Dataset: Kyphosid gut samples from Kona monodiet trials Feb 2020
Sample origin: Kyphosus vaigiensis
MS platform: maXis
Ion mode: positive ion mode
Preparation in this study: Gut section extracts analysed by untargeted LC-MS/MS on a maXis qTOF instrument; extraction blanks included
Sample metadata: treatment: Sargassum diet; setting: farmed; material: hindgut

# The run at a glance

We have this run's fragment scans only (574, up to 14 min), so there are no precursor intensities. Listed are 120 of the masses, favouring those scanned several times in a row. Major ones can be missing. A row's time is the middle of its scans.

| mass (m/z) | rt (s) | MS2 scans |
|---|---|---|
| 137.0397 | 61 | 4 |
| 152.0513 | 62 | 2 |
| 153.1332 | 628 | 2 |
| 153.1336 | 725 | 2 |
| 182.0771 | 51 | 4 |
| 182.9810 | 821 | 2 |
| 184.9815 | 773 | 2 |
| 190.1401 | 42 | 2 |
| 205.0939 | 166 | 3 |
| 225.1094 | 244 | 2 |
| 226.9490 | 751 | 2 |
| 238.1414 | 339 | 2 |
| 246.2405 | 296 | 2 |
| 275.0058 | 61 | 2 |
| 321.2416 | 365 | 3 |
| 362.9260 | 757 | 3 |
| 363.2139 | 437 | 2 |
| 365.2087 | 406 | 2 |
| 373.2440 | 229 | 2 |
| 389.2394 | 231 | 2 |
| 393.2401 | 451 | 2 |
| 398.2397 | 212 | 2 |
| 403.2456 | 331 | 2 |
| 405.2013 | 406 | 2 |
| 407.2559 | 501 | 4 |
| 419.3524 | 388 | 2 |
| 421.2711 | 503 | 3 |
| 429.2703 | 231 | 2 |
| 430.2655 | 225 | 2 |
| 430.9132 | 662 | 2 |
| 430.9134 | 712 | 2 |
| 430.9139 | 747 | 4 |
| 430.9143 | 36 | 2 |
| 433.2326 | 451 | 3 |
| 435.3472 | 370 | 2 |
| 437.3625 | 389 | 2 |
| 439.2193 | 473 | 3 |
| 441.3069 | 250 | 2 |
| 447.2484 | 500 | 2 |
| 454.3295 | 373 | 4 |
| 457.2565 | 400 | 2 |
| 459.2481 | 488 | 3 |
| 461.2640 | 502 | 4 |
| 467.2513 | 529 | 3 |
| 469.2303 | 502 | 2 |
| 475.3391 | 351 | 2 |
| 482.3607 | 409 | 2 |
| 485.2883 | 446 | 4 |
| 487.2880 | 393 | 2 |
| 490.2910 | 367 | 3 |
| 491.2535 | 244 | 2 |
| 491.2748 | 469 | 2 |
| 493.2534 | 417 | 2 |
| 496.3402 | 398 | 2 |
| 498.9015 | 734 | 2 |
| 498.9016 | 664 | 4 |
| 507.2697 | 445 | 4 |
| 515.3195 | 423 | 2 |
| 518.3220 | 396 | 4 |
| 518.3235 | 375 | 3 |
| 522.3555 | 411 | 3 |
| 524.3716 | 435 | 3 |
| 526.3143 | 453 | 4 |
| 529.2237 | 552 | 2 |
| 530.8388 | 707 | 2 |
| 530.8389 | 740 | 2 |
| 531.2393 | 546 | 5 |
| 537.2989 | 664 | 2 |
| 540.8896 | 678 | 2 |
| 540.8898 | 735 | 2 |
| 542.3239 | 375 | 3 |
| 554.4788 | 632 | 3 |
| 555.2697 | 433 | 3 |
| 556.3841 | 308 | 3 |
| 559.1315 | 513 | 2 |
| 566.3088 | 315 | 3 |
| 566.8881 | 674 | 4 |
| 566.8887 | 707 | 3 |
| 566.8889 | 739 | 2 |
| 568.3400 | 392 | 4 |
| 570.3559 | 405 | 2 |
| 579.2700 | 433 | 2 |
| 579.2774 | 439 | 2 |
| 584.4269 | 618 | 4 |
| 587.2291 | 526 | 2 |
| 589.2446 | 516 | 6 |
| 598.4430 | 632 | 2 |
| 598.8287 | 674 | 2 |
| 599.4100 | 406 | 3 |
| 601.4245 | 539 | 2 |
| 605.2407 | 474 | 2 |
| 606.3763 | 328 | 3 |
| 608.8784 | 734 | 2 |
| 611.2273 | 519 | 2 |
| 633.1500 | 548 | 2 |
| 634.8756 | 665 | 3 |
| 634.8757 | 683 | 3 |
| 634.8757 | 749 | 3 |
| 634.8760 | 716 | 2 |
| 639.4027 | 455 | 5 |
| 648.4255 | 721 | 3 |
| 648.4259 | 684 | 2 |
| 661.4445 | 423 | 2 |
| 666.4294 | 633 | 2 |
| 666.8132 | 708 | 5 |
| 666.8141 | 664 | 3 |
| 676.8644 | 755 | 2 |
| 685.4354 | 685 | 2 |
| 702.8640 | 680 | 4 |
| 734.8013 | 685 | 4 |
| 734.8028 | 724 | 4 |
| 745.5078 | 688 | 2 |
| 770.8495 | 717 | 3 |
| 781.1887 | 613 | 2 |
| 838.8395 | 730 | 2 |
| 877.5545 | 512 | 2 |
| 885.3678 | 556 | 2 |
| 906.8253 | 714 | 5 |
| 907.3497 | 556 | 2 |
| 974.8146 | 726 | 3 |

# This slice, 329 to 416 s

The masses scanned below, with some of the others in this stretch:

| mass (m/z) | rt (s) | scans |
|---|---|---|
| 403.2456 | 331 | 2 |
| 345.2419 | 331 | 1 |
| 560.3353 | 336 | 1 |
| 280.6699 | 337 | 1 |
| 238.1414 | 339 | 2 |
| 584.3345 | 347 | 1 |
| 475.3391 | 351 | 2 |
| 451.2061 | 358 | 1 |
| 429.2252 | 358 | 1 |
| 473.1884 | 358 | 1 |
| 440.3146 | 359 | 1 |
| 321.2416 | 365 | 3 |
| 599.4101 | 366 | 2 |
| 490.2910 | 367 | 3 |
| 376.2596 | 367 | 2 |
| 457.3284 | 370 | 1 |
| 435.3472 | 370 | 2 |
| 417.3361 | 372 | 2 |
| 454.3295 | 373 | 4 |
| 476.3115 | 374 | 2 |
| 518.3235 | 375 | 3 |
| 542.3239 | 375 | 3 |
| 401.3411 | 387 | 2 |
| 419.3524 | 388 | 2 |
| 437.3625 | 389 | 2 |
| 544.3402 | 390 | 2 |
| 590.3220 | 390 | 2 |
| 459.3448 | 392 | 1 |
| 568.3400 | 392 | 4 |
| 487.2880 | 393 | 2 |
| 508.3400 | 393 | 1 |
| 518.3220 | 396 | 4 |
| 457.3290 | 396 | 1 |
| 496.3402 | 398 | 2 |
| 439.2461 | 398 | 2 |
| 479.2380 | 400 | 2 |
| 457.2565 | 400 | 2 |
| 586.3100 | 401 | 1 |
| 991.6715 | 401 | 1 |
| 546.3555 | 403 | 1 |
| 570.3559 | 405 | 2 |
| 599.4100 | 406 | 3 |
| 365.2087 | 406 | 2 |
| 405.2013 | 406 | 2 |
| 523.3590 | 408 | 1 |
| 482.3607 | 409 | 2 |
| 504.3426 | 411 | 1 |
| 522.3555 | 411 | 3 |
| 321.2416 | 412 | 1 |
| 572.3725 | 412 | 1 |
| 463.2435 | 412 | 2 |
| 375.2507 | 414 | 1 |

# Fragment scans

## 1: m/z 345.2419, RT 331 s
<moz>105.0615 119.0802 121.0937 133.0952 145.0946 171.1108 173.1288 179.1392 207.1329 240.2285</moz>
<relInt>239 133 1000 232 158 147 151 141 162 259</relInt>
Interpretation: Ion formula C22H33O3+; adduct and structure open. This scan alone may not settle the call. Some main peaks are unassigned, so the spectrum may be mixed.

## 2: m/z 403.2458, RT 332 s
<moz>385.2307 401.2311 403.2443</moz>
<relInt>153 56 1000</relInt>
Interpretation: Ion formula C22H36NaO5+; adduct and structure open. This scan alone may not settle the call.

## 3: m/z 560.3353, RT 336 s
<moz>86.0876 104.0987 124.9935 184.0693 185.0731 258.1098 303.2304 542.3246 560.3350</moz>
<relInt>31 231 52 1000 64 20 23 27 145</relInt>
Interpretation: Ion formula C28H51NO8P+; adduct and structure open. This scan alone may not settle the call.

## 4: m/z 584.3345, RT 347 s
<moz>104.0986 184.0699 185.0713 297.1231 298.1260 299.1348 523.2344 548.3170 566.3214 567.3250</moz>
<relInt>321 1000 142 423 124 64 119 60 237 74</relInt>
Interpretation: Tentative composition C30H51NO8P+.

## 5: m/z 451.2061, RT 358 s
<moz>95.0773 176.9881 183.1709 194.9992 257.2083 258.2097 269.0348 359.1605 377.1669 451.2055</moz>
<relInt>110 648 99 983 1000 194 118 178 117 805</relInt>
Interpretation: Tentative composition C18H37NaO9P+. This ion alone may not settle the call.

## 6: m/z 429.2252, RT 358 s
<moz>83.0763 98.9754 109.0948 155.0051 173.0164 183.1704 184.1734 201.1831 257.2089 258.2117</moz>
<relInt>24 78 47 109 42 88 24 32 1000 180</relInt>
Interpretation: Ion formula C18H38O9P+; adduct and structure open. This scan alone may not settle the call.

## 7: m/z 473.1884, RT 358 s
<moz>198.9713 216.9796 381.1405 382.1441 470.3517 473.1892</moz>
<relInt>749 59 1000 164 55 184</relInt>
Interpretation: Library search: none. Ranked ion formulas (unconfirmed): C19H29N4O10+ 0.11.

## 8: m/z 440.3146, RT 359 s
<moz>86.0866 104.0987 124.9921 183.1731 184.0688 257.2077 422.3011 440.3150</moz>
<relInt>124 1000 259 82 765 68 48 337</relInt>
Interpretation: Tentative composition C21H47NO6P+. This scan alone may not settle the call. Some main peaks are unassigned, so the spectrum may be mixed.

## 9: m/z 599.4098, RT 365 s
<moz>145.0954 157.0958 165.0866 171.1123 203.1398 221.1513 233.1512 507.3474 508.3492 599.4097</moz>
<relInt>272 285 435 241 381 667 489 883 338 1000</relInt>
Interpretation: Tentative composition C40H55O4+. This scan alone may not settle the call. Some main peaks are unassigned, so the spectrum may be mixed.

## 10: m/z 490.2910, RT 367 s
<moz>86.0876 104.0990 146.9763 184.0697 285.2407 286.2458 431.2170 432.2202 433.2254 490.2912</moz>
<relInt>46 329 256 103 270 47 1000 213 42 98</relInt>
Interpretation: Tentatively the lipid LPC 14:0 (C22H46NO7P, [M+Na]+).

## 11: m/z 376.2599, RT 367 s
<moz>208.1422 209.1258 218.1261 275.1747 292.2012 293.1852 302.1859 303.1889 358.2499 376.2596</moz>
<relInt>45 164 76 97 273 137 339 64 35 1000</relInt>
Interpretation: Likely CC(C)(C)C(=O)Nc1cc(NC(=O)C(C)(C)C)cc(NC(=O)C(C)(C)C)c1 (C21H33N3O3, [M+H]+). This scan alone may not settle the call.
Ranked candidates for C21H33N3O3 [M+H]+:
- CC(C)(C)C(=O)Nc1cc(NC(=O)C(C)(C)C)cc(NC(=O)C(C)(C)C)c1 (71%)
- something else (29%)

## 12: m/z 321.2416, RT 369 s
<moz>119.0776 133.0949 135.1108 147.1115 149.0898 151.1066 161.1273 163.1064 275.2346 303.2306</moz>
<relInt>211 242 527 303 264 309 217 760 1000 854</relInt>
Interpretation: Tentative composition C20H33O3+. This scan alone may not settle the call. Some main peaks are unassigned, so the spectrum may be mixed.

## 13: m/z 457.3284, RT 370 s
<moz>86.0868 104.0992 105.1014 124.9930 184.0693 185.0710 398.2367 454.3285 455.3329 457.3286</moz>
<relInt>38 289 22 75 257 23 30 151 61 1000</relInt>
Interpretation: Ion formula C27H46NaO4+; adduct and structure open. This ion alone may not settle the call.

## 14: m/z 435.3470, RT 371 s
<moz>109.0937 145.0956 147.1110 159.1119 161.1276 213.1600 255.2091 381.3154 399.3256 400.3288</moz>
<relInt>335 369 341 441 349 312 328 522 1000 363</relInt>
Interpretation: Ion C27H47O4+, likely [M+H]+ of C27H46O4; structure open. Some main peaks are unassigned, so the spectrum may be mixed.

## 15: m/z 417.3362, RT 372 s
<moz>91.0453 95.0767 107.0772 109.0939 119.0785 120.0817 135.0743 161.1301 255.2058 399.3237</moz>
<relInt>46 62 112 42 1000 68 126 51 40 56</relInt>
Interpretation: Appears at about the same time as scan 14, and together they fit one molecule, C27H46O4, as [M+H]+ there and [M+H-H2O]+ here. The ion is then C27H45O3+.

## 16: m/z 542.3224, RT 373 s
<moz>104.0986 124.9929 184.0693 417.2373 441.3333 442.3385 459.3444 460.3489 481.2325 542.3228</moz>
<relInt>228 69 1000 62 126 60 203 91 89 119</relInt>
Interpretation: Ion formula C28H49NO7P+; adduct and structure open.

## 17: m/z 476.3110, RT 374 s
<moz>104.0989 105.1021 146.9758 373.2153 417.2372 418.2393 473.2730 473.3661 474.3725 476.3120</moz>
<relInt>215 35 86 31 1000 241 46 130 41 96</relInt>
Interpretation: Tentatively the lipid LPC O-14:0 (C22H48NO6P, [M+Na]+).

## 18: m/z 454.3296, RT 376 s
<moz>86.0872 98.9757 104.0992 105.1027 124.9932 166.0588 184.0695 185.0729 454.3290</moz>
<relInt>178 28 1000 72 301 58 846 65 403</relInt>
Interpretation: Appears at about the same time as scan 17, and together they fit one molecule, C22H48NO6P, as [M+Na]+ there and [M+H]+ here. So this ion is probably C22H49NO6P+.

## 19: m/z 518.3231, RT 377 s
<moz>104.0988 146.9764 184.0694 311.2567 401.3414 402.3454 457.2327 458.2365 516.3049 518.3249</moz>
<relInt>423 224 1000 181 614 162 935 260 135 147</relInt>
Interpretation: Tentative composition C26H49NO7P+. This scan alone may not settle the call.

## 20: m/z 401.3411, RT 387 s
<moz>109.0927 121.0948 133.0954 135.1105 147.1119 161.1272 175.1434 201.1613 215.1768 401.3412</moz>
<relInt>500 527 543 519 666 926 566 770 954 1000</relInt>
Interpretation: Tentative composition C27H45O2+. May be an in-source fragment. Some main peaks are unassigned, so the spectrum may be mixed.

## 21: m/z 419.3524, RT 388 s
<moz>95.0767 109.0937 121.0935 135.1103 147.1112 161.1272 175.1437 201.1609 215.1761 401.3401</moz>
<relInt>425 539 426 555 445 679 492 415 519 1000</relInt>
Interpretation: Ion C27H47O3+, likely [M+H]+ of C27H46O3; structure open. Some main peaks are unassigned, so the spectrum may be mixed.

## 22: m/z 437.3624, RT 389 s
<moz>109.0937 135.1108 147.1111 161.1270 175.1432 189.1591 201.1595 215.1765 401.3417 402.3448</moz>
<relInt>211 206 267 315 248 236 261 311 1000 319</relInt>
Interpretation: Ion C27H49O4+, likely [M+H]+ of C27H48O4; structure open. Some main peaks are unassigned, so the spectrum may be mixed.

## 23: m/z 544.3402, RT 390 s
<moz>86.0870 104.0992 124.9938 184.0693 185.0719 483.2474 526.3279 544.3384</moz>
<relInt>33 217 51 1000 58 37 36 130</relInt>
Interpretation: Ion formula C28H51NO7P+; adduct and structure open. This scan alone may not settle the call.

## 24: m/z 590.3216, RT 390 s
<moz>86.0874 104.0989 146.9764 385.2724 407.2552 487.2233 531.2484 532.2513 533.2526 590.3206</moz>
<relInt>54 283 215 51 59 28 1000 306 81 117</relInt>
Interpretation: Tentatively the lipid LPC 22:6 (C30H50NO7P, [M+Na]+).

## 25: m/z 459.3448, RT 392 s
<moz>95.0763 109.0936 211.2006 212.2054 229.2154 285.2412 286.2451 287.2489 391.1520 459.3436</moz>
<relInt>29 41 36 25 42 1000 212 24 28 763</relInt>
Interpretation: Elutes with scan 22, and together they fit one molecule, C27H48O4, as [M+H]+ there and [M+Na]+ here. The ion is then C27H48NaO4+.

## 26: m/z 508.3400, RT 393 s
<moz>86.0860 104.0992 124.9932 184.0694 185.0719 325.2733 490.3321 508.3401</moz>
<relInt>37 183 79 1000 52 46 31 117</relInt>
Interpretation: Ion formula C25H51NO7P+; adduct and structure open.

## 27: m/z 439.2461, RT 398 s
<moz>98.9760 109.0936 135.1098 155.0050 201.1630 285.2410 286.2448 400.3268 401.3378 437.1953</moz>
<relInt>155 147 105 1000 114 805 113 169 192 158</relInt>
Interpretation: Tentatively the lipid LPG 14:0 (C20H41O9P, [M+H-H2O]+).

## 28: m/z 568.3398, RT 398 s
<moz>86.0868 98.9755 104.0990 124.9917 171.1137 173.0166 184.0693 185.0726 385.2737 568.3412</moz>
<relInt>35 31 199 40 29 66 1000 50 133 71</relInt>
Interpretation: Appears at about the same time as scan 24, and the two masses fit one molecule, C30H50NO7P, as [M+Na]+ there and [M+H]+ here. That would make the ion C30H51NO7P+.

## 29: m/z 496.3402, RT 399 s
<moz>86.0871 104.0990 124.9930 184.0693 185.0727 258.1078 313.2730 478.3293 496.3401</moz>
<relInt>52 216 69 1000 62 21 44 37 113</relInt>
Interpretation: Ion formula C24H51NO7P+; adduct and structure open. This scan alone may not settle the call.

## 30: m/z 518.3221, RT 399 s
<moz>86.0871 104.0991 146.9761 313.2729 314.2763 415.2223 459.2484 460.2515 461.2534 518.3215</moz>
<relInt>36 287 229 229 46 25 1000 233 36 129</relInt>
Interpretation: Tentatively the lipid LPC 16:0 (C24H50NO7P, [M+Na]+).

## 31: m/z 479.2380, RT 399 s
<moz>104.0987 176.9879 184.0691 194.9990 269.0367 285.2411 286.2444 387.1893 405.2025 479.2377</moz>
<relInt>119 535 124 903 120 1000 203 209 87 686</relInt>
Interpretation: Likely the lipid LPG 14:0 (C20H41O9P, [M+Na]+).

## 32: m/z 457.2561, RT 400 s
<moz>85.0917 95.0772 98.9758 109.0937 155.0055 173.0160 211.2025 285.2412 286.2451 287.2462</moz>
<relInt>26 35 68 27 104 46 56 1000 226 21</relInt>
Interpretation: Comes out with scan 31, and the two masses fit one molecule, C20H41O9P, as [M+Na]+ there and [M+H]+ here. That would make the ion C20H42O9P+.

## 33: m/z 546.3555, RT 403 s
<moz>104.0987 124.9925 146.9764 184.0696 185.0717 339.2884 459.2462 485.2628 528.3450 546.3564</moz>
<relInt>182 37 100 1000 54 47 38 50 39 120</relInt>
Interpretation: Tentative composition C28H53NO7P+.

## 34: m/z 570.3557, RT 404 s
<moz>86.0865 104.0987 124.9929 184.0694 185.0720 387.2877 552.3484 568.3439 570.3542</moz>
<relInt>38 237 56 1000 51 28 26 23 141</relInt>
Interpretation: Ion formula C30H53NO7P+; adduct and structure open.

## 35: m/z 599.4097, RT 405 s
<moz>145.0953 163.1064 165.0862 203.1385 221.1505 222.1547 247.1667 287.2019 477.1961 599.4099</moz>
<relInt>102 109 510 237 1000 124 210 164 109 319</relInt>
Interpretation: Tentative composition C40H55O4+. This scan alone may not settle the call. Some main peaks are unassigned, so the spectrum may be mixed.

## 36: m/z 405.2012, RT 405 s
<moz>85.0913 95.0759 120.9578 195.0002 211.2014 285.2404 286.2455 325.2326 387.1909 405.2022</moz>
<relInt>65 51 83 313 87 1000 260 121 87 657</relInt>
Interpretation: Ion formula C17H35NaO7P+; adduct and structure open.

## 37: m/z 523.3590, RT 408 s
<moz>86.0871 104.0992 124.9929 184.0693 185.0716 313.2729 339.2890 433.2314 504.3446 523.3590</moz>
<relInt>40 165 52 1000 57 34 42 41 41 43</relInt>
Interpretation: Ion formula C26H53NO7P+; adduct and structure open. The selected precursor is its M+1 isotope peak.

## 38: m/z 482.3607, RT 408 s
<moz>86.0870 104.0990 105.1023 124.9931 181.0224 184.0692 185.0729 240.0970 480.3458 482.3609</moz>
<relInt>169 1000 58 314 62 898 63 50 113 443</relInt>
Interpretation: Ion formula C24H53NO6P+; adduct and structure open. Some main peaks are unassigned, so the spectrum may be mixed.

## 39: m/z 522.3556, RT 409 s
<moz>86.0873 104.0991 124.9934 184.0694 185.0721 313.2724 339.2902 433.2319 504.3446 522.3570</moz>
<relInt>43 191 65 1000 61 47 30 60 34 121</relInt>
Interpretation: Ion formula C26H53NO7P+; adduct and structure open.

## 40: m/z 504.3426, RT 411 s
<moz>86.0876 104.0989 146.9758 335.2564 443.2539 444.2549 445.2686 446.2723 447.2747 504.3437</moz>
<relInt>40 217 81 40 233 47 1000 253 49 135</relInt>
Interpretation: Tentatively the lipid LPC O-16:0 (C24H52NO6P, [M+Na]+).

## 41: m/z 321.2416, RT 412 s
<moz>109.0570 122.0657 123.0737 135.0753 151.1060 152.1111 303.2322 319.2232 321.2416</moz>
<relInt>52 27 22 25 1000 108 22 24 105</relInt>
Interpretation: Tentative composition C20H33O3+. Some main peaks are unassigned, so the spectrum may be mixed.

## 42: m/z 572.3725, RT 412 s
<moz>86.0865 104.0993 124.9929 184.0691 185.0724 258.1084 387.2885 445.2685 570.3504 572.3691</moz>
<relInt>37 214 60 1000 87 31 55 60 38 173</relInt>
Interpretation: Ion formula C30H55NO7P+; adduct and structure open.

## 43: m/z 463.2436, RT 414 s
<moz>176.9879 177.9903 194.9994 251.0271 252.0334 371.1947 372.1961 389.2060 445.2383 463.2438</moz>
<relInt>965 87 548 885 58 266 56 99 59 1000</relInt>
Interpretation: Ion formula C20H41NaO8P+; adduct and structure open.

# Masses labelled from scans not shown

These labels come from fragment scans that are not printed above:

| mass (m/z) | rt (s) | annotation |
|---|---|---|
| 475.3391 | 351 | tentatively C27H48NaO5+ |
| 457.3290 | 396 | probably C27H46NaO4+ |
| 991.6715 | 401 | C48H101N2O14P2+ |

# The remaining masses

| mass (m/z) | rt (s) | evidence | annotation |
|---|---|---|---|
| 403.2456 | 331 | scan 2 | probably C22H36NaO5+ |
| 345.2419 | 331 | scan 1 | probably C22H33O3+ (the spectrum may be mixed) |
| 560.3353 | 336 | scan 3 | probably C28H51NO8P+ |
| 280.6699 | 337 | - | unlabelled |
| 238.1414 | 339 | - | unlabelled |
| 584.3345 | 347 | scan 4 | tentatively C30H51NO8P+ |
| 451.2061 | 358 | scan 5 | tentatively C18H37NaO9P+ |
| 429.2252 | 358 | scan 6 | probably C18H38O9P+ |
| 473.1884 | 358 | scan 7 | unlabelled |
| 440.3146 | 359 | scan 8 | tentatively C21H47NO6P+ (the spectrum may be mixed) |
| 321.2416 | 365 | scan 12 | tentatively C20H33O3+ (the spectrum may be mixed) |
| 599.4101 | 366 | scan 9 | tentatively C40H55O4+ (the spectrum may be mixed) |
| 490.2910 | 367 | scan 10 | tentatively LPC 14:0, C22H46NO7P [M+Na]+ |
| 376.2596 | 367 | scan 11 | likely CC(C)(C)C(=O)Nc1cc(NC(=O)C(C)(C)C)cc(NC(=O)C(C)(C)C)c1, C21H33N3O3 [M+H]+, usually a lab contaminant |
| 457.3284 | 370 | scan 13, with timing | probably [M+Na]+ of the molecule that gives 435.3472 (C27H46O4) |
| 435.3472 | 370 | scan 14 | probably C27H46O4 [M+H]+ (the spectrum may be mixed) |
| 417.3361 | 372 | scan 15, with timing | probably [M+H-H2O]+ of the molecule that gives 435.3472 (C27H46O4) |
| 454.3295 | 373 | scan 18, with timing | probably [M+H]+ of the molecule that gives 476.3115 (tentatively LPC O-14:0) |
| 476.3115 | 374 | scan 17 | tentatively LPC O-14:0, C22H48NO6P [M+Na]+ |
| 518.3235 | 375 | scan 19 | tentatively C26H49NO7P+ |
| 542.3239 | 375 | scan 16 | probably C28H49NO7P+ |
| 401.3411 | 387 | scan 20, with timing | probably [M+H-2H2O]+ of the molecule that gives 437.3625 (C27H48O4) |
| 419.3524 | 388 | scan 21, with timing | probably [M+H-H2O]+ of the molecule that gives 437.3625 (C27H48O4) |
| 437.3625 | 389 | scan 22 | probably C27H48O4 [M+H]+ (the spectrum may be mixed) |
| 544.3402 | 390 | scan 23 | probably C28H51NO7P+ |
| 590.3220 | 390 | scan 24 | tentatively LPC 22:6, C30H50NO7P [M+Na]+ |
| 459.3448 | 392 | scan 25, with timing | probably [M+Na]+ of the molecule that gives 437.3625 (C27H48O4) |
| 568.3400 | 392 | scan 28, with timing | probably [M+H]+ of the molecule that gives 590.3220 (tentatively LPC 22:6) |
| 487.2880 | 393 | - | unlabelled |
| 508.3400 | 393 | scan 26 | probably C25H51NO7P+ |
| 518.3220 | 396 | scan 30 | tentatively LPC 16:0, C24H50NO7P [M+Na]+ |
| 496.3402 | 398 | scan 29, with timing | probably [M+H]+ of the molecule that gives 518.3220 (tentatively LPC 16:0) |
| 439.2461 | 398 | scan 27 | tentatively LPG 14:0, C20H41O9P [M+H-H2O]+ |
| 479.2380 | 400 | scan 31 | likely LPG 14:0, C20H41O9P [M+Na]+ |
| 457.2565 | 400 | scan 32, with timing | probably [M+H]+ of the molecule that gives 479.2380 (likely LPG 14:0) |
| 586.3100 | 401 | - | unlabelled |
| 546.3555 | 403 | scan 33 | tentatively C28H53NO7P+ |
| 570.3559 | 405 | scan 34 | probably C30H53NO7P+ |
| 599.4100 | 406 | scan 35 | tentatively C40H55O4+ (the spectrum may be mixed) |
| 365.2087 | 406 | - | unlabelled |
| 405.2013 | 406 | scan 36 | probably C17H35NaO7P+ |
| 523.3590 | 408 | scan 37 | perhaps an isotope peak of C26H53NO7P+ |
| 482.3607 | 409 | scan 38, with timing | probably [M+H]+ of the molecule that gives 504.3426 (tentatively LPC O-16:0) |
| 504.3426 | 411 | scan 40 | tentatively LPC O-16:0, C24H52NO6P [M+Na]+ |
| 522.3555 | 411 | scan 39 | probably C26H53NO7P+ |
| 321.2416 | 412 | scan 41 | tentatively C20H33O3+ (the spectrum may be mixed) |
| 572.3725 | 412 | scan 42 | probably C30H55NO7P+ |
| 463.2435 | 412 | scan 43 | probably C20H41NaO8P+ |
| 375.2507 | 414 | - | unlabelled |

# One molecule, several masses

- At 370 s, 3 masses probably come from one molecule, C27H46O4: 435.3472 [M+H]+, 457.3284 [M+Na]+ and 417.3361 [M+H-H2O]+.
- At 374 s, 2 masses probably come from one molecule, tentatively LPC O-14:0 (C22H48NO6P): 476.3115 [M+Na]+ and 454.3295 [M+H]+.
- At 389 s, 4 masses probably come from one molecule, C27H48O4: 437.3625 [M+H]+, 459.3448 [M+Na]+, 419.3524 [M+H-H2O]+ and 401.3411 [M+H-2H2O]+.
- At 390 s, 2 masses probably come from one molecule, tentatively LPC 22:6 (C30H50NO7P): 590.3220 [M+Na]+ and 568.3400 [M+H]+.
- At 396 s, 2 masses probably come from one molecule, tentatively LPC 16:0 (C24H50NO7P): 518.3220 [M+Na]+ and 496.3402 [M+H]+.
- At 400 s, 2 masses probably come from one molecule, likely LPG 14:0 (C20H41O9P): 479.2380 [M+Na]+ and 457.2565 [M+H]+.
- At 411 s, 2 masses probably come from one molecule, tentatively LPC O-16:0 (C24H52NO6P): 504.3426 [M+Na]+ and 482.3607 [M+H]+.